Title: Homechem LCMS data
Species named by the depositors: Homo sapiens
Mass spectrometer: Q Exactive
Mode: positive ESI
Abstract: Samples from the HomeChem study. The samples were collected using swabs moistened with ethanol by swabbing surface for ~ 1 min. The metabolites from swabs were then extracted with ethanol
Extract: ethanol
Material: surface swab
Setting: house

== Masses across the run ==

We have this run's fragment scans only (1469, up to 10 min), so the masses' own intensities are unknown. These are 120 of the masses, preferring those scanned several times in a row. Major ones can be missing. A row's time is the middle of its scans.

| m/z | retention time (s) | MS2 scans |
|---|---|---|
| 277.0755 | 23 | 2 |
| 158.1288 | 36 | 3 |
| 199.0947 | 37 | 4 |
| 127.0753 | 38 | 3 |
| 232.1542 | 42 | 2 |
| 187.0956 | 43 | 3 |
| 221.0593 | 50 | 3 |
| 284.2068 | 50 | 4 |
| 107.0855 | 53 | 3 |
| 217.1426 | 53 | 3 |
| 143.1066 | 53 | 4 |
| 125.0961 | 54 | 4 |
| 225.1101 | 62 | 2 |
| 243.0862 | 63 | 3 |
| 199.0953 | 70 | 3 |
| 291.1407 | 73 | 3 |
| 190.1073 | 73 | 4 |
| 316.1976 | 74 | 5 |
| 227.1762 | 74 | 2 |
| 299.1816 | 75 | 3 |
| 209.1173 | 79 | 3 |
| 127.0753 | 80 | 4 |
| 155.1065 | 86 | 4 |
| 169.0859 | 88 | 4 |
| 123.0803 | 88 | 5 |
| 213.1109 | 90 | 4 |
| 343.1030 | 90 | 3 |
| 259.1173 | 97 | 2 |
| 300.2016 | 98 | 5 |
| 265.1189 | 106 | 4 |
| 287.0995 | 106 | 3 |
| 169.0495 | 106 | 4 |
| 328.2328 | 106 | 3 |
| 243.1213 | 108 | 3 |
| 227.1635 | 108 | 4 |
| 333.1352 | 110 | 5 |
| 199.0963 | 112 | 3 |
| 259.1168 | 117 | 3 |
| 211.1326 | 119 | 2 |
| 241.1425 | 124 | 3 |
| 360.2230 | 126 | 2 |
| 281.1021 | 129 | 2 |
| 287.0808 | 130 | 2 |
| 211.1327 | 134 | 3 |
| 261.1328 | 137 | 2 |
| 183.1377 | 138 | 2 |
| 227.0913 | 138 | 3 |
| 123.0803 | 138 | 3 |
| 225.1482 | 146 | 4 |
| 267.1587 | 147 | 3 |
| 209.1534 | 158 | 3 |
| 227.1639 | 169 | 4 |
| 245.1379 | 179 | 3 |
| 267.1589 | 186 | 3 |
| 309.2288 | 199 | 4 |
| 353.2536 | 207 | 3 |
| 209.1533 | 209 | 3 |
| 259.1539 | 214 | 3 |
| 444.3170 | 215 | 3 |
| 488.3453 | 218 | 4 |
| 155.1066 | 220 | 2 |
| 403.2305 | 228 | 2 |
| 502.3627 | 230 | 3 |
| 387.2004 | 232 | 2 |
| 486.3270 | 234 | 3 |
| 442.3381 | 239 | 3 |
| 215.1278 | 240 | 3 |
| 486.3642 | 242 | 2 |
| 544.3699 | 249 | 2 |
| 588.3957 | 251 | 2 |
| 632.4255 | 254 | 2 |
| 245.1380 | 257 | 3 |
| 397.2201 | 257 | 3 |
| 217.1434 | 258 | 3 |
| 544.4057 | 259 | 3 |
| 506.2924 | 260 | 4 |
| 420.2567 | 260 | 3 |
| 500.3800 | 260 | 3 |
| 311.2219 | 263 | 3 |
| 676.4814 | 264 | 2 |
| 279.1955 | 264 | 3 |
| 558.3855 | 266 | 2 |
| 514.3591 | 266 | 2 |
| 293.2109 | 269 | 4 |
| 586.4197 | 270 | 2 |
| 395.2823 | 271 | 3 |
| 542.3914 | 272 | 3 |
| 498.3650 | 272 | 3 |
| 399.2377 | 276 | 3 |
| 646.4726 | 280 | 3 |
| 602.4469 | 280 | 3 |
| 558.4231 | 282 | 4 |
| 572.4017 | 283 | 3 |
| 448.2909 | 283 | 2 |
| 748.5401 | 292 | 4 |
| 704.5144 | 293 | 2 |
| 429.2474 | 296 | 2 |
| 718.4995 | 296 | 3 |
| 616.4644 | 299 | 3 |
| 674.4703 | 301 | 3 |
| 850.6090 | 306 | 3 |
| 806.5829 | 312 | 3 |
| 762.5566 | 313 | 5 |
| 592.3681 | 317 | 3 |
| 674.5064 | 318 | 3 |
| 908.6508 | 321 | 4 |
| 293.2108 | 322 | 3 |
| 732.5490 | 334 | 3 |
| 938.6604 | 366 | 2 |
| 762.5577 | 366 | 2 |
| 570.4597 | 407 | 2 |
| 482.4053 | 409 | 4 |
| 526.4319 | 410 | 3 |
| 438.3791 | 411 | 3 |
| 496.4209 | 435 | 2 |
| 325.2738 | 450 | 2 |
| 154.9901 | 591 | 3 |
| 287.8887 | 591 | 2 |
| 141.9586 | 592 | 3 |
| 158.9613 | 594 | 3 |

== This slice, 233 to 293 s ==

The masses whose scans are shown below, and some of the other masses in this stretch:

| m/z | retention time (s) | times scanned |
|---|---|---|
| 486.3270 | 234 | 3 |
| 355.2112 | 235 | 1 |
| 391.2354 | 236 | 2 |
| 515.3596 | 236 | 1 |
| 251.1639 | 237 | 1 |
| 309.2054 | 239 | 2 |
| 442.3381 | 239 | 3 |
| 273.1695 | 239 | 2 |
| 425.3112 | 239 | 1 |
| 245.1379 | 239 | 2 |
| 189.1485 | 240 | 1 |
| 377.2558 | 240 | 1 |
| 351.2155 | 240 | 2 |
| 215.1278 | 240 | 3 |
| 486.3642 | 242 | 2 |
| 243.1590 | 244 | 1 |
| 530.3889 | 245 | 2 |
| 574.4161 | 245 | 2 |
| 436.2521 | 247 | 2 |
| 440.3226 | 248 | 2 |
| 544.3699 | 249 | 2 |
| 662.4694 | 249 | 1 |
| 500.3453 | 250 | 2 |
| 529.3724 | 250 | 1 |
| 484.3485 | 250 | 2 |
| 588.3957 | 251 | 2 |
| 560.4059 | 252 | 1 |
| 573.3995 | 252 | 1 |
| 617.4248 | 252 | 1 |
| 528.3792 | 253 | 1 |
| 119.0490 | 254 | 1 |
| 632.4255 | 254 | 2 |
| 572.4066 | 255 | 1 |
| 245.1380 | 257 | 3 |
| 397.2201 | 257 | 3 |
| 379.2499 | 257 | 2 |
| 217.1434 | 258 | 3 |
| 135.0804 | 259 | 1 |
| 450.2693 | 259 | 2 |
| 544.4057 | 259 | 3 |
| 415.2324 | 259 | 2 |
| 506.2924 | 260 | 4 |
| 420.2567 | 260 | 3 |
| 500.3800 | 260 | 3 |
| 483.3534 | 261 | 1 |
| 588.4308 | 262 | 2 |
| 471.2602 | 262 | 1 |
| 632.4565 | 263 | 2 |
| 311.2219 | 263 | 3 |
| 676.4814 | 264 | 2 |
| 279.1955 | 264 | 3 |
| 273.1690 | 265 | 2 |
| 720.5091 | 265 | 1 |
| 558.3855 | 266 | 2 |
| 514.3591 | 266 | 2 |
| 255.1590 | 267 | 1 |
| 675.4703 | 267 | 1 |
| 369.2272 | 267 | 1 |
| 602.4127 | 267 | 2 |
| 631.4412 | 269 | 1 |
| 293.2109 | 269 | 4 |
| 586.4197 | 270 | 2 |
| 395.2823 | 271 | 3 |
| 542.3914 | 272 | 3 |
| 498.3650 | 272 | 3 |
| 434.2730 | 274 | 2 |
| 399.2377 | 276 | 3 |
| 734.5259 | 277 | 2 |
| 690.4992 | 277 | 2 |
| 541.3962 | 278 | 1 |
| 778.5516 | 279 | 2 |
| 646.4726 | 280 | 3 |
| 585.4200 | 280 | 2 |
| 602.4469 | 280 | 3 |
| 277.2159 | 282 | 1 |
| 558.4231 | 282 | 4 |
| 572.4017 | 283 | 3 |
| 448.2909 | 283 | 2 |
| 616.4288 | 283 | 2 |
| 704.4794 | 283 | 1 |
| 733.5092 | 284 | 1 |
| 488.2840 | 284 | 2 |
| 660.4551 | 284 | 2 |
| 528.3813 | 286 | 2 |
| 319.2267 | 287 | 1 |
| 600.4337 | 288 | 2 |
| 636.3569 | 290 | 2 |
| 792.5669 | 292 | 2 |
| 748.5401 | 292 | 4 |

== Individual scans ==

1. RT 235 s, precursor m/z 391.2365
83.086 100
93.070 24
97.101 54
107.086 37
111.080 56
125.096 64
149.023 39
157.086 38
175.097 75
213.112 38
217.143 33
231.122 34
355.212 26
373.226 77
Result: Precursor loses H2O to 373.226. Ranked ion formulas (unconfirmed): C17H35N4O4S+, score 0.55. Top candidate: [M+H]+ of C17H34N4O4S. If C17H35N4O4S+: assigned product ions: 373.226 C17H33N4O3S+, 217.143 C11H21O4+, 213.112 C11H17O4+, 175.097 C8H15O4+, 157.086 C8H13O3+, 149.023 C8H5O3+, 125.096 C8H13O+, 111.080 C7H11O+, 107.086 C8H11+, 97.101 C7H13+, 93.070 C7H9+, 83.086 C6H11+. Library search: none.

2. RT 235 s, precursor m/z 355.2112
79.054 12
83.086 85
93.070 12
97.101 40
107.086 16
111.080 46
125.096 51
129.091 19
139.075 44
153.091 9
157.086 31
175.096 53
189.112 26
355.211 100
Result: Tentative composition C19H31O6+. Estimated probability 0.88.
Peak formulas, by exact mass:
- 355.211 C19H31O6+ (precursor)
- 189.112 C9H17O4+
- 175.096 C8H15O4+
- 157.086 C8H13O3+
- 153.091 C9H13O2+
- 139.075 C8H11O2+
- 129.091 C7H13O2+
- 125.096 C8H13O+
- 111.080 C7H11O+
- 107.086 C8H11+
- 97.101 C7H13+
- 93.070 C7H9+
- 83.086 C6H11+
- 79.054 C6H7+

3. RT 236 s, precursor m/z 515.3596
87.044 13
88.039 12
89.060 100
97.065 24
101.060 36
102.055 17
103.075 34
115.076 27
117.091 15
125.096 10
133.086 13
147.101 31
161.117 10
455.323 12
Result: Low-mass fragments fit 147.101 C7H15O3+, 133.086 C6H13O3+, 117.091 C6H13O2+, 115.076 C6H11O2+, 103.075 C5H11O2+, 102.055 C4H8NO2+, 101.060 C5H9O2+, 97.065 C6H9O+, 89.060 C4H9O2+, 88.039 C3H6NO2+, 87.044 C4H7O2+. Commonly read as 89.060 (polyethylene glycol unit), though other structures fit. No formula scored well. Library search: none.

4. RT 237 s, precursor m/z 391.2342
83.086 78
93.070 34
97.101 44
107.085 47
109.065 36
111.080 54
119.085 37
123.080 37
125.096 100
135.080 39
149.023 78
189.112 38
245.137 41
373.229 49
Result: Tentative composition C19H35O8+.
Peak formulas, by exact mass:
- 245.137 C12H21O5+
- 189.112 C9H17O4+
- 149.023 C8H5O3+
- 135.080 C9H11O+
- 125.096 C8H13O+
- 123.080 C8H11O+
- 119.085 C9H11+
- 111.080 C7H11O+
- 109.065 C7H9O+
- 107.085 C8H11+
- 97.101 C7H13+
- 93.070 C7H9+
- 83.086 C6H11+

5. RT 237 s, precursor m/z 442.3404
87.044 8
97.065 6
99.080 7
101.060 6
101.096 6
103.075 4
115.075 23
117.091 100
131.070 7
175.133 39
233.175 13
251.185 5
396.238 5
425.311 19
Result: Low-mass fragments fit 131.070 C6H11O3+, 117.091 C6H13O2+, 115.075 C6H11O2+, 101.096 C6H13O+, 101.060 C5H9O2+, 99.080 C6H11O+, 97.065 C6H9O+, 87.044 C4H7O2+. No formula scored well. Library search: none.

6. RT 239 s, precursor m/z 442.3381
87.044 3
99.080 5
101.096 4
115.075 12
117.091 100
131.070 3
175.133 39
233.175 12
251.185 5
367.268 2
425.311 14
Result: [M+NH4]+ of C21H44O8, probably PPG (7), CC(O)COC(C)COC(C)COC(C)COC(C)COC(C)COC(C)CO. Estimated probability 0.76. Likely class: Organooxygen compounds.
Chance of each structure for C21H44O8 [M+NH4]+:
- PPG (7), CC(O)COC(C)COC(C)COC(C)COC(C)COC(C)COC(C)CO, p=0.76
- CC(O)COCC(C)OCC(C)OCC(C)OCC(C)OCC(C)OCC(C)O, p=0.04
- something else, p=0.20
Peak formulas, by exact mass:
- 425.311 C21H45O8+
- 251.185 C12H27O5+
- 233.175 C12H25O4+
- 175.133 C9H19O3+
- 117.091 C6H13O2+
- 115.075 C6H11O2+
- 99.080 C6H11O+

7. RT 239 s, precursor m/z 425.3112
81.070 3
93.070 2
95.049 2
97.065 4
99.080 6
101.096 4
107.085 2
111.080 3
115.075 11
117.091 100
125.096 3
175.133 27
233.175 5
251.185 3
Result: Comes out with scan 6, and together they fit one molecule, C21H44O8, as [M+NH4]+ there and [M+H]+ here. [M+H]+ of C21H44O8; best candidate, uncertain: PPG (7), CC(O)COC(C)COC(C)COC(C)COC(C)COC(C)COC(C)CO. Estimated probability 0.67. Likely class: Organooxygen compounds.
Chance of each structure for C21H44O8 [M+H]+:
- PPG (7), CC(O)COC(C)COC(C)COC(C)COC(C)COC(C)COC(C)CO, p=0.67
- CC(O)COCC(C)OCC(C)OCC(C)OCC(C)OCC(C)OCC(C)O, p=0.07
- OCCCOCCCOCCCOCCCOCCCOCCCOCCCO, p=0.06
- something else, p=0.20
Peak formulas, by exact mass:
- 233.175 C12H25O4+
- 175.133 C9H19O3+
- 117.091 C6H13O2+
- 115.075 C6H11O2+
- 99.080 C6H11O+

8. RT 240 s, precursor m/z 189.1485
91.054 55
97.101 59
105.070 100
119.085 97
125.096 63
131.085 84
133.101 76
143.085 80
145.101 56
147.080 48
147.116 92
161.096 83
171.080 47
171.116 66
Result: C10H21O3+; most likely C10H20O3 as [M+H]+. No structure assigned.

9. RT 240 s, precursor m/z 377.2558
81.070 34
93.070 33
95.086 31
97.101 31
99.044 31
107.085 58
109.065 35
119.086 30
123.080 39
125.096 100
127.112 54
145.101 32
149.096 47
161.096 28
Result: Low-mass fragments fit 149.096 C10H13O+, 145.101 C11H13+, 127.112 C8H15O+, 125.096 C8H13O+, 123.080 C8H11O+, 119.086 C9H11+, 109.065 C7H9O+, 107.085 C8H11+, 99.044 C5H7O2+, 97.101 C7H13+, 95.086 C7H11+, 93.070 C7H9+, 81.070 C6H9+. Ranked ion formulas (unconfirmed): C18H38N2O4P+, score 0.26. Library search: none.

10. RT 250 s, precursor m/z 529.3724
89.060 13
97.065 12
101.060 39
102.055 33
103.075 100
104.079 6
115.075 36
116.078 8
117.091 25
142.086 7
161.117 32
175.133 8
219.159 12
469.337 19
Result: Low-mass fragments fit 161.117 C8H17O3+, 117.091 C6H13O2+, 115.075 C6H11O2+, 103.075 C5H11O2+, 102.055 C4H8NO2+, 101.060 C5H9O2+, 97.065 C6H9O+, 89.060 C4H9O2+. No formula scored well. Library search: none.

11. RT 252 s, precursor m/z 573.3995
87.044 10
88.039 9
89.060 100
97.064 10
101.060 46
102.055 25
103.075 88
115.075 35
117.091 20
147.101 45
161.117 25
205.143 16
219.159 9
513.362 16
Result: Low-mass fragments fit 161.117 C8H17O3+, 147.101 C7H15O3+, 117.091 C6H13O2+, 115.075 C6H11O2+, 103.075 C5H11O2+, 102.055 C4H8NO2+, 101.060 C5H9O2+, 89.060 C4H9O2+, 88.039 C3H6NO2+, 87.044 C4H7O2+. Commonly read as 89.060 (polyethylene glycol unit), though other structures fit. No formula scored well. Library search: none.

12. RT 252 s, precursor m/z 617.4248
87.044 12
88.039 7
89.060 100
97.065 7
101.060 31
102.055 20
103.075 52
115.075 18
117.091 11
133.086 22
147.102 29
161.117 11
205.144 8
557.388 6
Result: [M+H]+ of C33H60O10; best candidate, uncertain: Nonoxynol-9, CCCCCCCCCc1ccc(OCCOCCOCCOCCOCCOCCOCCOCCOCCO)cc1. Estimated probability 0.57.
Chance of each structure for C33H60O10 [M+H]+:
- Nonoxynol-9, CCCCCCCCCc1ccc(OCCOCCOCCOCCOCCOCCOCCOCCOCCO)cc1, p=0.57
- something else, p=0.43
Peak formulas, by exact mass:
- 205.144 C10H21O4+
- 161.117 C8H17O3+
- 147.102 C7H15O3+
- 133.086 C6H13O3+
- 117.091 C6H13O2+
- 115.075 C6H11O2+
- 103.075 C5H11O2+
- 101.060 C5H9O2+
- 97.065 C6H9O+
- 89.060 C4H9O2+
- 87.044 C4H7O2+

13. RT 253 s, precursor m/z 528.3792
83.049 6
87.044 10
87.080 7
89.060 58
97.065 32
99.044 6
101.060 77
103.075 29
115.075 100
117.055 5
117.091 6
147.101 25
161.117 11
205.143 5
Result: Low-mass fragments fit 147.101 C7H15O3+, 117.091 C6H13O2+, 117.055 C5H9O3+, 115.075 C6H11O2+, 103.075 C5H11O2+, 101.060 C5H9O2+, 99.044 C5H7O2+, 97.065 C6H9O+, 89.060 C4H9O2+, 87.080 C5H11O+, 87.044 C4H7O2+, 83.049 C5H7O+. Commonly read as 89.060 (polyethylene glycol unit), though other structures fit. Ranked ion formulas (unconfirmed): C31H50N3O4+, score 0.45. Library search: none.

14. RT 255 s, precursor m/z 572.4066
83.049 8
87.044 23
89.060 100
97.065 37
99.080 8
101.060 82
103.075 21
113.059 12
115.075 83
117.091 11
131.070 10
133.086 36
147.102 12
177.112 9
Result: Low-mass fragments fit 147.102 C7H15O3+, 133.086 C6H13O3+, 131.070 C6H11O3+, 117.091 C6H13O2+, 115.075 C6H11O2+, 113.059 C6H9O2+, 103.075 C5H11O2+, 101.060 C5H9O2+, 99.080 C6H11O+, 97.065 C6H9O+, 89.060 C4H9O2+, 87.044 C4H7O2+, 83.049 C5H7O+. Commonly read as 133.086 (polyethylene glycol unit), 89.060 (polyethylene glycol unit), though other structures fit. No formula scored well. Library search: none.

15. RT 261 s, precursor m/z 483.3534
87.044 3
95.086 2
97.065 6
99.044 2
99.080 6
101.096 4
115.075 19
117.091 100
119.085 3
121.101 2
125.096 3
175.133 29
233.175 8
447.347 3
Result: Likely PPG (8), CC(O)COC(C)COC(C)COC(C)COC(C)COC(C)COC(C)COC(C)CO or a close isomer (C24H50O9, [M+H]+). Estimated probability 0.88.
Chance of each structure for C24H50O9 [M+H]+:
- PPG (8), CC(O)COC(C)COC(C)COC(C)COC(C)COC(C)COC(C)COC(C)CO, p=0.32
- CC(O)COC(C)COC(C)COC(C)COCC(C)OCC(C)OCC(C)OCC(C)O, p=0.06
- something else, p=0.62
Peak formulas, by exact mass:
- 233.175 C12H25O4+
- 175.133 C9H19O3+
- 117.091 C6H13O2+
- 115.075 C6H11O2+
- 101.096 C6H13O+
- 99.080 C6H11O+
- 97.065 C6H9O+

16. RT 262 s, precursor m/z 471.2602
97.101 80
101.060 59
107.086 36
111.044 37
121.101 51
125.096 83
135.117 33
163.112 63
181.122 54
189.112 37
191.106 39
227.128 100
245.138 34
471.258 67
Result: C24H39O9+; most likely C24H38O9 as [M+H]+. No structure assigned. Estimated probability 0.79.
Peak formulas, by exact mass:
- 471.258 C24H39O9+ (precursor)
- 245.138 C12H21O5+
- 227.128 C12H19O4+
- 191.106 C12H15O2+
- 189.112 C9H17O4+
- 181.122 C11H17O2+
- 163.112 C11H15O+
- 135.117 C10H15+
- 125.096 C8H13O+
- 121.101 C9H13+
- 111.044 C6H7O2+
- 107.086 C8H11+
- 101.060 C5H9O2+
- 97.101 C7H13+

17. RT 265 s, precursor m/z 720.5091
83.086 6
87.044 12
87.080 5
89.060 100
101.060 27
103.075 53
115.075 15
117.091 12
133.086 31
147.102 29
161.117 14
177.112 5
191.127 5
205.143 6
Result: Tentative composition C34H74NO14+. Estimated probability 0.65.
Peak formulas, by exact mass:
- 205.143 C10H21O4+
- 191.127 C9H19O4+
- 177.112 C8H17O4+
- 161.117 C8H17O3+
- 147.102 C7H15O3+
- 133.086 C6H13O3+
- 117.091 C6H13O2+
- 115.075 C6H11O2+
- 103.075 C5H11O2+
- 101.060 C5H9O2+
- 89.060 C4H9O2+
- 87.080 C5H11O+
- 87.044 C4H7O2+
- 83.086 C6H11+

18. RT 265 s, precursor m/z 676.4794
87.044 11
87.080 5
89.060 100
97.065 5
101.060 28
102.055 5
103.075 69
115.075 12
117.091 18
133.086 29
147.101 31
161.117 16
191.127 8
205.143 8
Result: Ranked ion formulas (unconfirmed): C39H66NO8+, score 0.55; C31H72N3O8P2+, score 0.09. If C39H66NO8+: fragments: 205.143 C10H21O4+, 191.127 C9H19O4+, 161.117 C8H17O3+, 147.101 C7H15O3+, 117.091 C6H13O2+, 115.075 C6H11O2+, 103.075 C5H11O2+, 102.055 C4H8NO2+, 101.060 C5H9O2+, 97.065 C6H9O+, 87.080 C5H11O+, 87.044 C4H7O2+. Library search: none.

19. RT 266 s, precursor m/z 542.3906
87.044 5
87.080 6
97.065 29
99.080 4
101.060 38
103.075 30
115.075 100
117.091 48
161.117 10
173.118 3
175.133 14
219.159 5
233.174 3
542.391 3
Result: Tentative composition C26H56NO10+. Estimated probability 0.53.
Peak formulas, by exact mass:
- 542.391 C26H56NO10+ (precursor)
- 219.159 C11H23O4+
- 175.133 C9H19O3+
- 161.117 C8H17O3+
- 117.091 C6H13O2+
- 115.075 C6H11O2+
- 103.075 C5H11O2+
- 101.060 C5H9O2+
- 99.080 C6H11O+
- 97.065 C6H9O+
- 87.080 C5H11O+
- 87.044 C4H7O2+

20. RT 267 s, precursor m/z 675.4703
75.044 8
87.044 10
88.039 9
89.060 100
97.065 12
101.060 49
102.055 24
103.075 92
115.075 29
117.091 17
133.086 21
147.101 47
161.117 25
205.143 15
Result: Low-mass fragments fit 161.117 C8H17O3+, 147.101 C7H15O3+, 133.086 C6H13O3+, 117.091 C6H13O2+, 115.075 C6H11O2+, 103.075 C5H11O2+, 102.055 C4H8NO2+, 101.060 C5H9O2+, 97.065 C6H9O+, 89.060 C4H9O2+, 88.039 C3H6NO2+, 87.044 C4H7O2+, 75.044 C3H7O2+. Commonly read as 133.086 (polyethylene glycol unit), 89.060 (polyethylene glycol unit), though other structures fit. Ranked ion formulas (unconfirmed): C35H68N2O8P+, score 0.11. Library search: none.

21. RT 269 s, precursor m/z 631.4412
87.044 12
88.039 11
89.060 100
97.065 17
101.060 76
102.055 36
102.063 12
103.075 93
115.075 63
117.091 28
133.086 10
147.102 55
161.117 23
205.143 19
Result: Low-mass fragments fit 161.117 C8H17O3+, 147.102 C7H15O3+, 133.086 C6H13O3+, 117.091 C6H13O2+, 115.075 C6H11O2+, 103.075 C5H11O2+, 102.055 C4H8NO2+, 101.060 C5H9O2+, 97.065 C6H9O+, 89.060 C4H9O2+, 88.039 C3H6NO2+, 87.044 C4H7O2+. Commonly read as 89.060 (polyethylene glycol unit), though other structures fit. No formula scored well. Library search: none.

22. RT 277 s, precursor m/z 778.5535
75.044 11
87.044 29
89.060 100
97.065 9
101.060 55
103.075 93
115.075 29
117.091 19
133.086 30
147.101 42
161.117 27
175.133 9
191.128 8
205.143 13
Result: Low-mass fragments fit 161.117 C8H17O3+, 147.101 C7H15O3+, 133.086 C6H13O3+, 117.091 C6H13O2+, 115.075 C6H11O2+, 103.075 C5H11O2+, 101.060 C5H9O2+, 97.065 C6H9O+, 89.060 C4H9O2+, 87.044 C4H7O2+, 75.044 C3H7O2+. Commonly read as 133.086 (polyethylene glycol unit), 89.060 (polyethylene glycol unit), though other structures fit. No formula scored well. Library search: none.

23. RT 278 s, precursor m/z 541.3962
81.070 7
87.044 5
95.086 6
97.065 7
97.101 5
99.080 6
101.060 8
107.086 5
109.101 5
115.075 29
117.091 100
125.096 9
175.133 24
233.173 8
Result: [M+H]+ of C27H56O10; a weak lead is PPG (9), CC(O)COC(C)COC(C)COC(C)COC(C)COC(C)COC(C)COC(C)COC(C)CO or something close to it. Estimated probability 0.65.
Chance of each structure for C27H56O10 [M+H]+:
- PPG (9), CC(O)COC(C)COC(C)COC(C)COC(C)COC(C)COC(C)COC(C)COC(C)CO, p=0.32
- something else, p=0.68
Peak formulas, by exact mass:
- 175.133 C9H19O3+
- 125.096 C8H13O+
- 117.091 C6H13O2+
- 115.075 C6H11O2+
- 109.101 C8H13+
- 107.086 C8H11+
- 101.060 C5H9O2+
- 99.080 C6H11O+
- 97.101 C7H13+
- 97.065 C6H9O+
- 95.086 C7H11+
- 87.044 C4H7O2+
- 81.070 C6H9+

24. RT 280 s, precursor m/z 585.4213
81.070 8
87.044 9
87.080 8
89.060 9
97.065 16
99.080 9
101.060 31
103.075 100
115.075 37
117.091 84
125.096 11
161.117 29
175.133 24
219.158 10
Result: C29H61O11+; most likely C29H60O11 as [M+H]+. No structure assigned. Estimated probability 0.86.
Chance of each structure for C29H60O11 [M+H]+:
- CCOCC(O)COC(C)COC(C)COC(C)COC(C)COC(C)COC(C)COC(C)COC(C)CO, p=0.16
- CC(O)COC(C)COC(C)COC(C)COC(C)COC(C)COC(C)COC(C)COC(C)COCCO (in silico), p=0.09
- CC(CO)OCC(C)OCC(C)OCC(C)OCC(C)OCC(C)OCC(C)OCC(C)OCC(C)OCCO (in silico), p=0.03
- something else, p=0.72
Peak formulas, by exact mass:
- 219.158 C11H23O4+
- 175.133 C9H19O3+
- 161.117 C8H17O3+
- 125.096 C8H13O+
- 117.091 C6H13O2+
- 115.075 C6H11O2+
- 103.075 C5H11O2+
- 101.060 C5H9O2+
- 99.080 C6H11O+
- 97.065 C6H9O+
- 89.060 C4H9O2+
- 87.080 C5H11O+
- 87.044 C4H7O2+
- 81.070 C6H9+

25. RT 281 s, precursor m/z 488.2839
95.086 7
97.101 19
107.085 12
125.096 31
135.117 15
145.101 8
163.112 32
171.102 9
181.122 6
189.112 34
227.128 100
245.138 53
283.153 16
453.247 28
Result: Precursor loses H2O + NH3 to 453.247. Low-mass fragments fit 171.102 C9H15O3+, 163.112 C11H15O+, 145.101 C11H13+, 135.117 C10H15+, 125.096 C8H13O+, 107.085 C8H11+, 97.101 C7H13+, 95.086 C7H11+. Ranked ion formulas (unconfirmed): C24H42NO9+, score 0.37. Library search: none.

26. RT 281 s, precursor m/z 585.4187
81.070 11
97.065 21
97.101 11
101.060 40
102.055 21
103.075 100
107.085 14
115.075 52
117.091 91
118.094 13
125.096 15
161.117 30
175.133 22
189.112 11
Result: C29H61O11+; most likely C29H60O11 as [M+H]+. No structure assigned. Estimated probability 0.85.
Chance of each structure for C29H60O11 [M+H]+:
- CCOCC(O)COC(C)COC(C)COC(C)COC(C)COC(C)COC(C)COC(C)COC(C)CO, p=0.16
- CC(O)COC(C)COC(C)COC(C)COC(C)COC(C)COC(C)COC(C)COC(C)COCCO (in silico), p=0.09
- CC(CO)OCC(C)OCC(C)OCC(C)OCC(C)OCC(C)OCC(C)OCC(C)OCC(C)OCCO (in silico), p=0.03
- something else, p=0.72
Peak formulas, by exact mass:
- 189.112 C9H17O4+
- 175.133 C9H19O3+
- 161.117 C8H17O3+
- 125.096 C8H13O+
- 117.091 C6H13O2+
- 115.075 C6H11O2+
- 107.085 C8H11+
- 103.075 C5H11O2+
- 101.060 C5H9O2+
- 97.101 C7H13+
- 97.065 C6H9O+
- 81.070 C6H9+

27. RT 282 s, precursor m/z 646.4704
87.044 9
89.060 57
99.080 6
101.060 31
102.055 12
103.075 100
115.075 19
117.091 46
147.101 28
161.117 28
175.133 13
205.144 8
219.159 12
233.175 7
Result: C31H68NO12+; most likely C31H64O12 as [M+NH4]+. No structure assigned. Estimated probability 0.82.
Peak formulas, by exact mass:
- 233.175 C12H25O4+
- 219.159 C11H23O4+
- 205.144 C10H21O4+
- 175.133 C9H19O3+
- 161.117 C8H17O3+
- 147.101 C7H15O3+
- 117.091 C6H13O2+
- 115.075 C6H11O2+
- 103.075 C5H11O2+
- 101.060 C5H9O2+
- 99.080 C6H11O+
- 89.060 C4H9O2+
- 87.044 C4H7O2+

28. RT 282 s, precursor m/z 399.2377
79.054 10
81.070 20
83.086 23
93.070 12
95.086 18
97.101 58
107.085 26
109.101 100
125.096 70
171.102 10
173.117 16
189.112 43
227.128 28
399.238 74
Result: C21H35O7+; most likely C21H34O7 as [M+H]+. No structure assigned. Estimated probability 0.73.
Peak formulas, by exact mass:
- 399.238 C21H35O7+ (precursor)
- 227.128 C12H19O4+
- 189.112 C9H17O4+
- 173.117 C9H17O3+
- 171.102 C9H15O3+
- 125.096 C8H13O+
- 109.101 C8H13+
- 107.085 C8H11+
- 97.101 C7H13+
- 95.086 C7H11+
- 93.070 C7H9+
- 83.086 C6H11+
- 81.070 C6H9+
- 79.054 C6H7+

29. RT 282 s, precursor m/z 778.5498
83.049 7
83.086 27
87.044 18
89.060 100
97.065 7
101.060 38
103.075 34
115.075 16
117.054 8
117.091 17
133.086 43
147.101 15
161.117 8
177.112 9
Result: Low-mass fragments fit 161.117 C8H17O3+, 147.101 C7H15O3+, 133.086 C6H13O3+, 117.091 C6H13O2+, 117.054 C5H9O3+, 115.075 C6H11O2+, 103.075 C5H11O2+, 101.060 C5H9O2+, 97.065 C6H9O+, 89.060 C4H9O2+, 87.044 C4H7O2+, 83.086 C6H11+, 83.049 C5H7O+. Commonly read as 133.086 (polyethylene glycol unit), 89.060 (polyethylene glycol unit), though other structures fit. No formula scored well. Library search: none.

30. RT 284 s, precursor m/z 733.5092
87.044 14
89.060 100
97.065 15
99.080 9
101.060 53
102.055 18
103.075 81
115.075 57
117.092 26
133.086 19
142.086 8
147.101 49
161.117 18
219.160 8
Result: Low-mass fragments fit 147.101 C7H15O3+, 142.086 C7H12NO2+, 133.086 C6H13O3+, 115.075 C6H11O2+, 103.075 C5H11O2+, 102.055 C4H8NO2+, 101.060 C5H9O2+, 99.080 C6H11O+, 97.065 C6H9O+, 89.060 C4H9O2+, 87.044 C4H7O2+. Commonly read as 133.086 (polyethylene glycol unit), 89.060 (polyethylene glycol unit), though other structures fit. No formula scored well. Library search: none.

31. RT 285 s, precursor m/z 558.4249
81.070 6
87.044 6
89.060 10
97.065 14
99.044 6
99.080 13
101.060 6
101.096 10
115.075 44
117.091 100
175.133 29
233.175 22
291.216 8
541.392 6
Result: Elutes with scan 23, and the two masses fit one molecule, C27H56O10, as [M+H]+ there and [M+NH4]+ here. Without that clue: Low-mass fragments fit 117.091 C6H13O2+, 115.075 C6H11O2+, 101.096 C6H13O+, 101.060 C5H9O2+, 99.080 C6H11O+, 99.044 C5H7O2+, 97.065 C6H9O+, 89.060 C4H9O2+, 87.044 C4H7O2+, 81.070 C6H9+. Ranked ion formulas (unconfirmed): C33H56N3O4+, score 0.11. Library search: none.

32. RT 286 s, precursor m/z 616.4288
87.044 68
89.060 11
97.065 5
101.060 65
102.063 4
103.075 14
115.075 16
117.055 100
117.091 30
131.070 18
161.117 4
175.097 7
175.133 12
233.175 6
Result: C29H62NO12+; most likely C29H58O12 as [M+NH4]+. No structure assigned. A better scan would help confirm this. Estimated probability 0.84.
Chance of each structure for C29H58O12 [M+NH4]+:
- CC(O)COC(C)COC(C)COC(C)COC(C)COC(C)COC(C)COC(C)COC(C)COCC(=O)O (in silico), p=0.07
- CC(CO)OCC(C)OCC(C)OCC(C)OCC(C)OCC(C)OCC(C)OCC(C)OCC(C)OCC(=O)O (in silico), p=0.03
- something else, p=0.90
Peak formulas, by exact mass:
- 233.175 C12H25O4+
- 175.133 C9H19O3+
- 175.097 C8H15O4+
- 131.070 C6H11O3+
- 117.091 C6H13O2+
- 117.055 C5H9O3+
- 115.075 C6H11O2+
- 103.075 C5H11O2+
- 101.060 C5H9O2+
- 97.065 C6H9O+
- 89.060 C4H9O2+
- 87.044 C4H7O2+

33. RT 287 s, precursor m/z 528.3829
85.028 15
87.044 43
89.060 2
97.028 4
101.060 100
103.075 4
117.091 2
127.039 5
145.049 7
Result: Low-mass fragments fit 145.049 C6H9O4+, 101.060 C5H9O2+, 87.044 C4H7O2+, 85.028 C4H5O2+. Ranked ion formulas (unconfirmed): C28H54N3O4S+, score 0.12. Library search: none.

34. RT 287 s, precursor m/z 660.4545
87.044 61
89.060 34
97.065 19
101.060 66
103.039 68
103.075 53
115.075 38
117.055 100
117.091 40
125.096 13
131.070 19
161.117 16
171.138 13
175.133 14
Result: C31H66NO13+; most likely C31H62O13 as [M+NH4]+. No structure assigned. A better scan would help confirm this. Estimated probability 0.85.
Peak formulas, by exact mass:
- 175.133 C9H19O3+
- 171.138 C10H19O2+
- 161.117 C8H17O3+
- 131.070 C6H11O3+
- 125.096 C8H13O+
- 117.091 C6H13O2+
- 117.055 C5H9O3+
- 115.075 C6H11O2+
- 103.075 C5H11O2+
- 103.039 C4H7O3+
- 101.060 C5H9O2+
- 97.065 C6H9O+
- 89.060 C4H9O2+
- 87.044 C4H7O2+

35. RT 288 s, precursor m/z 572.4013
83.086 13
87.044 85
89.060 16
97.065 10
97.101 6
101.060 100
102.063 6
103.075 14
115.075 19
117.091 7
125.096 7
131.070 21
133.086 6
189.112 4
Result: C27H58NO11+; most likely C27H54O11 as [M+NH4]+. No structure assigned. Estimated probability 0.74.
Peak formulas, by exact mass:
- 189.112 C9H17O4+
- 133.086 C6H13O3+
- 131.070 C6H11O3+
- 125.096 C8H13O+
- 117.091 C6H13O2+
- 115.075 C6H11O2+
- 103.075 C5H11O2+
- 101.060 C5H9O2+
- 97.101 C7H13+
- 97.065 C6H9O+
- 89.060 C4H9O2+
- 87.044 C4H7O2+
- 83.086 C6H11+

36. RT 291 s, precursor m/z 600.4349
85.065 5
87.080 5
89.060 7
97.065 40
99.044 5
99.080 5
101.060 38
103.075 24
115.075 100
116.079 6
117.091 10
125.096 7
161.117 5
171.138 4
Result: Tentative composition C29H62NO11+. Estimated probability 0.61.
Peak formulas, by exact mass:
- 171.138 C10H19O2+
- 161.117 C8H17O3+
- 125.096 C8H13O+
- 117.091 C6H13O2+
- 115.075 C6H11O2+
- 103.075 C5H11O2+
- 101.060 C5H9O2+
- 99.080 C6H11O+
- 99.044 C5H7O2+
- 97.065 C6H9O+
- 89.060 C4H9O2+
- 87.080 C5H11O+
- 85.065 C5H9O+

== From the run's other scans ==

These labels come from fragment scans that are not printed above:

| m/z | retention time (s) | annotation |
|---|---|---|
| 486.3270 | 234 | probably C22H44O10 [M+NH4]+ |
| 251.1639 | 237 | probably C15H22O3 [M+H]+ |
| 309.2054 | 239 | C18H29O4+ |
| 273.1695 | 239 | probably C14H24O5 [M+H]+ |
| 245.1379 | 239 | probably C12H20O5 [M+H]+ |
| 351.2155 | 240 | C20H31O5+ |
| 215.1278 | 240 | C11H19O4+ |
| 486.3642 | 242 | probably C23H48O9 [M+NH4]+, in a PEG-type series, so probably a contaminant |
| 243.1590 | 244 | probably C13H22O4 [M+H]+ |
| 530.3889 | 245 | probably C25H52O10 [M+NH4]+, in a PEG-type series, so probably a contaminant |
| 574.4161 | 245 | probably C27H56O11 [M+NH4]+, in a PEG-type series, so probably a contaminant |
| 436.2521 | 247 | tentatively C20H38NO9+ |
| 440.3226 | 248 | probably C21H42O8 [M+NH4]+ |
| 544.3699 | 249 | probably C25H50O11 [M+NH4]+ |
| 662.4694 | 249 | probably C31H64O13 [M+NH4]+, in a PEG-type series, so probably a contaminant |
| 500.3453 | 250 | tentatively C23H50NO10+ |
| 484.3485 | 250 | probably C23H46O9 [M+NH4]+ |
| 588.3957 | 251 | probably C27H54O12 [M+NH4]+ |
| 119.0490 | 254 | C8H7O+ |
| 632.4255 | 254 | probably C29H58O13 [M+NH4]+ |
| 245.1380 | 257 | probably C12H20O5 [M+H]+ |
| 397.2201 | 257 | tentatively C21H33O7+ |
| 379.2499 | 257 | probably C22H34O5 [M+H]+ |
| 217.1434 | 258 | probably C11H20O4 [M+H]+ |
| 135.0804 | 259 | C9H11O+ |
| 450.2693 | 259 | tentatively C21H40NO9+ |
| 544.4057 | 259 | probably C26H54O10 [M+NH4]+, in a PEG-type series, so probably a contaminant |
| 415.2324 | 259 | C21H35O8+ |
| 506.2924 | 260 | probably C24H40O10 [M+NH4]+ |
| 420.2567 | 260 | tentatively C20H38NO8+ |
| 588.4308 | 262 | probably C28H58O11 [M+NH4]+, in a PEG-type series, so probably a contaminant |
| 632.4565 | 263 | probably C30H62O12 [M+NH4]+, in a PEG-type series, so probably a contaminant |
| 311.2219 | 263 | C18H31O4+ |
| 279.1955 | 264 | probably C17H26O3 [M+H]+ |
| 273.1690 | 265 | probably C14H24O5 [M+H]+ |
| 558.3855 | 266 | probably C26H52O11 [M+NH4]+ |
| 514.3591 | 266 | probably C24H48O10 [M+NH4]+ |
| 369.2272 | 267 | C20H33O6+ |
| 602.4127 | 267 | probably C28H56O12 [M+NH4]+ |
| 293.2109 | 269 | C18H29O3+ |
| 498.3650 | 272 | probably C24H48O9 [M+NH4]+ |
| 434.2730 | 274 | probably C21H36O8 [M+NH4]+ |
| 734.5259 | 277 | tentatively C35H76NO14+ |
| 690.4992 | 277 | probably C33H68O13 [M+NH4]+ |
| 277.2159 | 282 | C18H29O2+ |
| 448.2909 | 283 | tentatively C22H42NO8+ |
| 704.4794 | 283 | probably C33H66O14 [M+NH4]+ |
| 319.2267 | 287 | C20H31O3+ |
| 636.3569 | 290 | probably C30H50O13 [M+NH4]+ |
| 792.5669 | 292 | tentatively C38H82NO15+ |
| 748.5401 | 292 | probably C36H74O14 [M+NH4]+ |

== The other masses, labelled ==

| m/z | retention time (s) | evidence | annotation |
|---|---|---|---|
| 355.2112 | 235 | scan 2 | tentatively C19H31O6+ |
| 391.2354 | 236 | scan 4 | tentatively C19H35O8+ |
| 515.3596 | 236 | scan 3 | unknown |
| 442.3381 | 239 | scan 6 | likely PPG (7), C21H44O8 [M+NH4]+, usually a lab contaminant |
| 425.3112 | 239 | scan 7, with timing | probably [M+H]+ of the molecule that gives 442.3381 (likely PPG (7)), usually a lab contaminant |
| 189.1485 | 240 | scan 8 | probably C10H20O3 [M+H]+ |
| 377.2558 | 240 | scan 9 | unknown |
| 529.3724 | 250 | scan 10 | unknown |
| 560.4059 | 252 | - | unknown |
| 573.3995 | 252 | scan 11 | unknown |
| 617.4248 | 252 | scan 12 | tentatively Nonoxynol-9, C33H60O10 [M+H]+, usually a lab contaminant |
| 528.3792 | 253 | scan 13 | unknown |
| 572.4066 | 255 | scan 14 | unknown |
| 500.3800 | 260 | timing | probably [M+NH4]+ of the molecule that gives 483.3534 (likely PPG (8) or an isomer), usually a lab contaminant |
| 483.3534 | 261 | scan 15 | likely PPG (8) or an isomer, C24H50O9 [M+H]+, usually a lab contaminant |
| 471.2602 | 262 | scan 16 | probably C24H38O9 [M+H]+ |
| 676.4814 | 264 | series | probably an ethoxylated polymer, in a series 44.026 Da apart in neutral mass |
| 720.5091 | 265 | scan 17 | tentatively C34H74NO14+, in a PEG-type series, so probably a contaminant |
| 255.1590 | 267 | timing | probably [M+H-H2O]+ of the molecule that gives 273.1690 (C14H24O5) |
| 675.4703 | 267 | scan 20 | unknown |
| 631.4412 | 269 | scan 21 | unknown |
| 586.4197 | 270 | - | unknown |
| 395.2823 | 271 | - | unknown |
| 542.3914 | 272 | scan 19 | tentatively C26H56NO10+ |
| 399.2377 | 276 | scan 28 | probably C21H34O7 [M+H]+ |
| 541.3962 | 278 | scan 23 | tentatively PPG (9) or an isomer, C27H56O10 [M+H]+, usually a lab contaminant |
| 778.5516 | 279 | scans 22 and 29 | unknown |
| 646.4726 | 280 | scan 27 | probably C31H64O12 [M+NH4]+ |
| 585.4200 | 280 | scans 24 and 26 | probably C29H60O11 [M+H]+ |
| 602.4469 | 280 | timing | probably [M+NH4]+ of the molecule that gives 585.4200 (C29H60O11) |
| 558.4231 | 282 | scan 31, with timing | probably [M+NH4]+ of the molecule that gives 541.3962 (tentatively PPG (9) or an isomer), usually a lab contaminant |
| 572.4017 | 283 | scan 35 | probably C27H54O11 [M+NH4]+ |
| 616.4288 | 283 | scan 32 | probably C29H58O12 [M+NH4]+ |
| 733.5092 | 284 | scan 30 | unknown |
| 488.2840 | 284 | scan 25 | unknown |
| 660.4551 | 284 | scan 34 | probably C31H62O13 [M+NH4]+ |
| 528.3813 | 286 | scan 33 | unknown |
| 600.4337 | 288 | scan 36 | tentatively C29H62NO11+ |

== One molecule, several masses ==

- At 239 s, 2 masses probably come from one molecule, likely PPG (7) (C21H44O8), usually a lab contaminant: 442.3381 [M+NH4]+ and 425.3112 [M+H]+.
- At 261 s, 2 masses probably come from one molecule, likely PPG (8) or an isomer (C24H50O9), usually a lab contaminant: 483.3534 [M+H]+ and 500.3800 [M+NH4]+.
- At 265 s, 2 masses probably come from one molecule, C14H24O5: 273.1690 [M+H]+ and 255.1590 [M+H-H2O]+.
- At 278 s, 2 masses probably come from one molecule, tentatively PPG (9) or an isomer (C27H56O10), usually a lab contaminant: 541.3962 [M+H]+ and 558.4231 [M+NH4]+.
- At 280 s, 2 masses probably come from one molecule, C29H60O11: 585.4200 [M+H]+ and 602.4469 [M+NH4]+.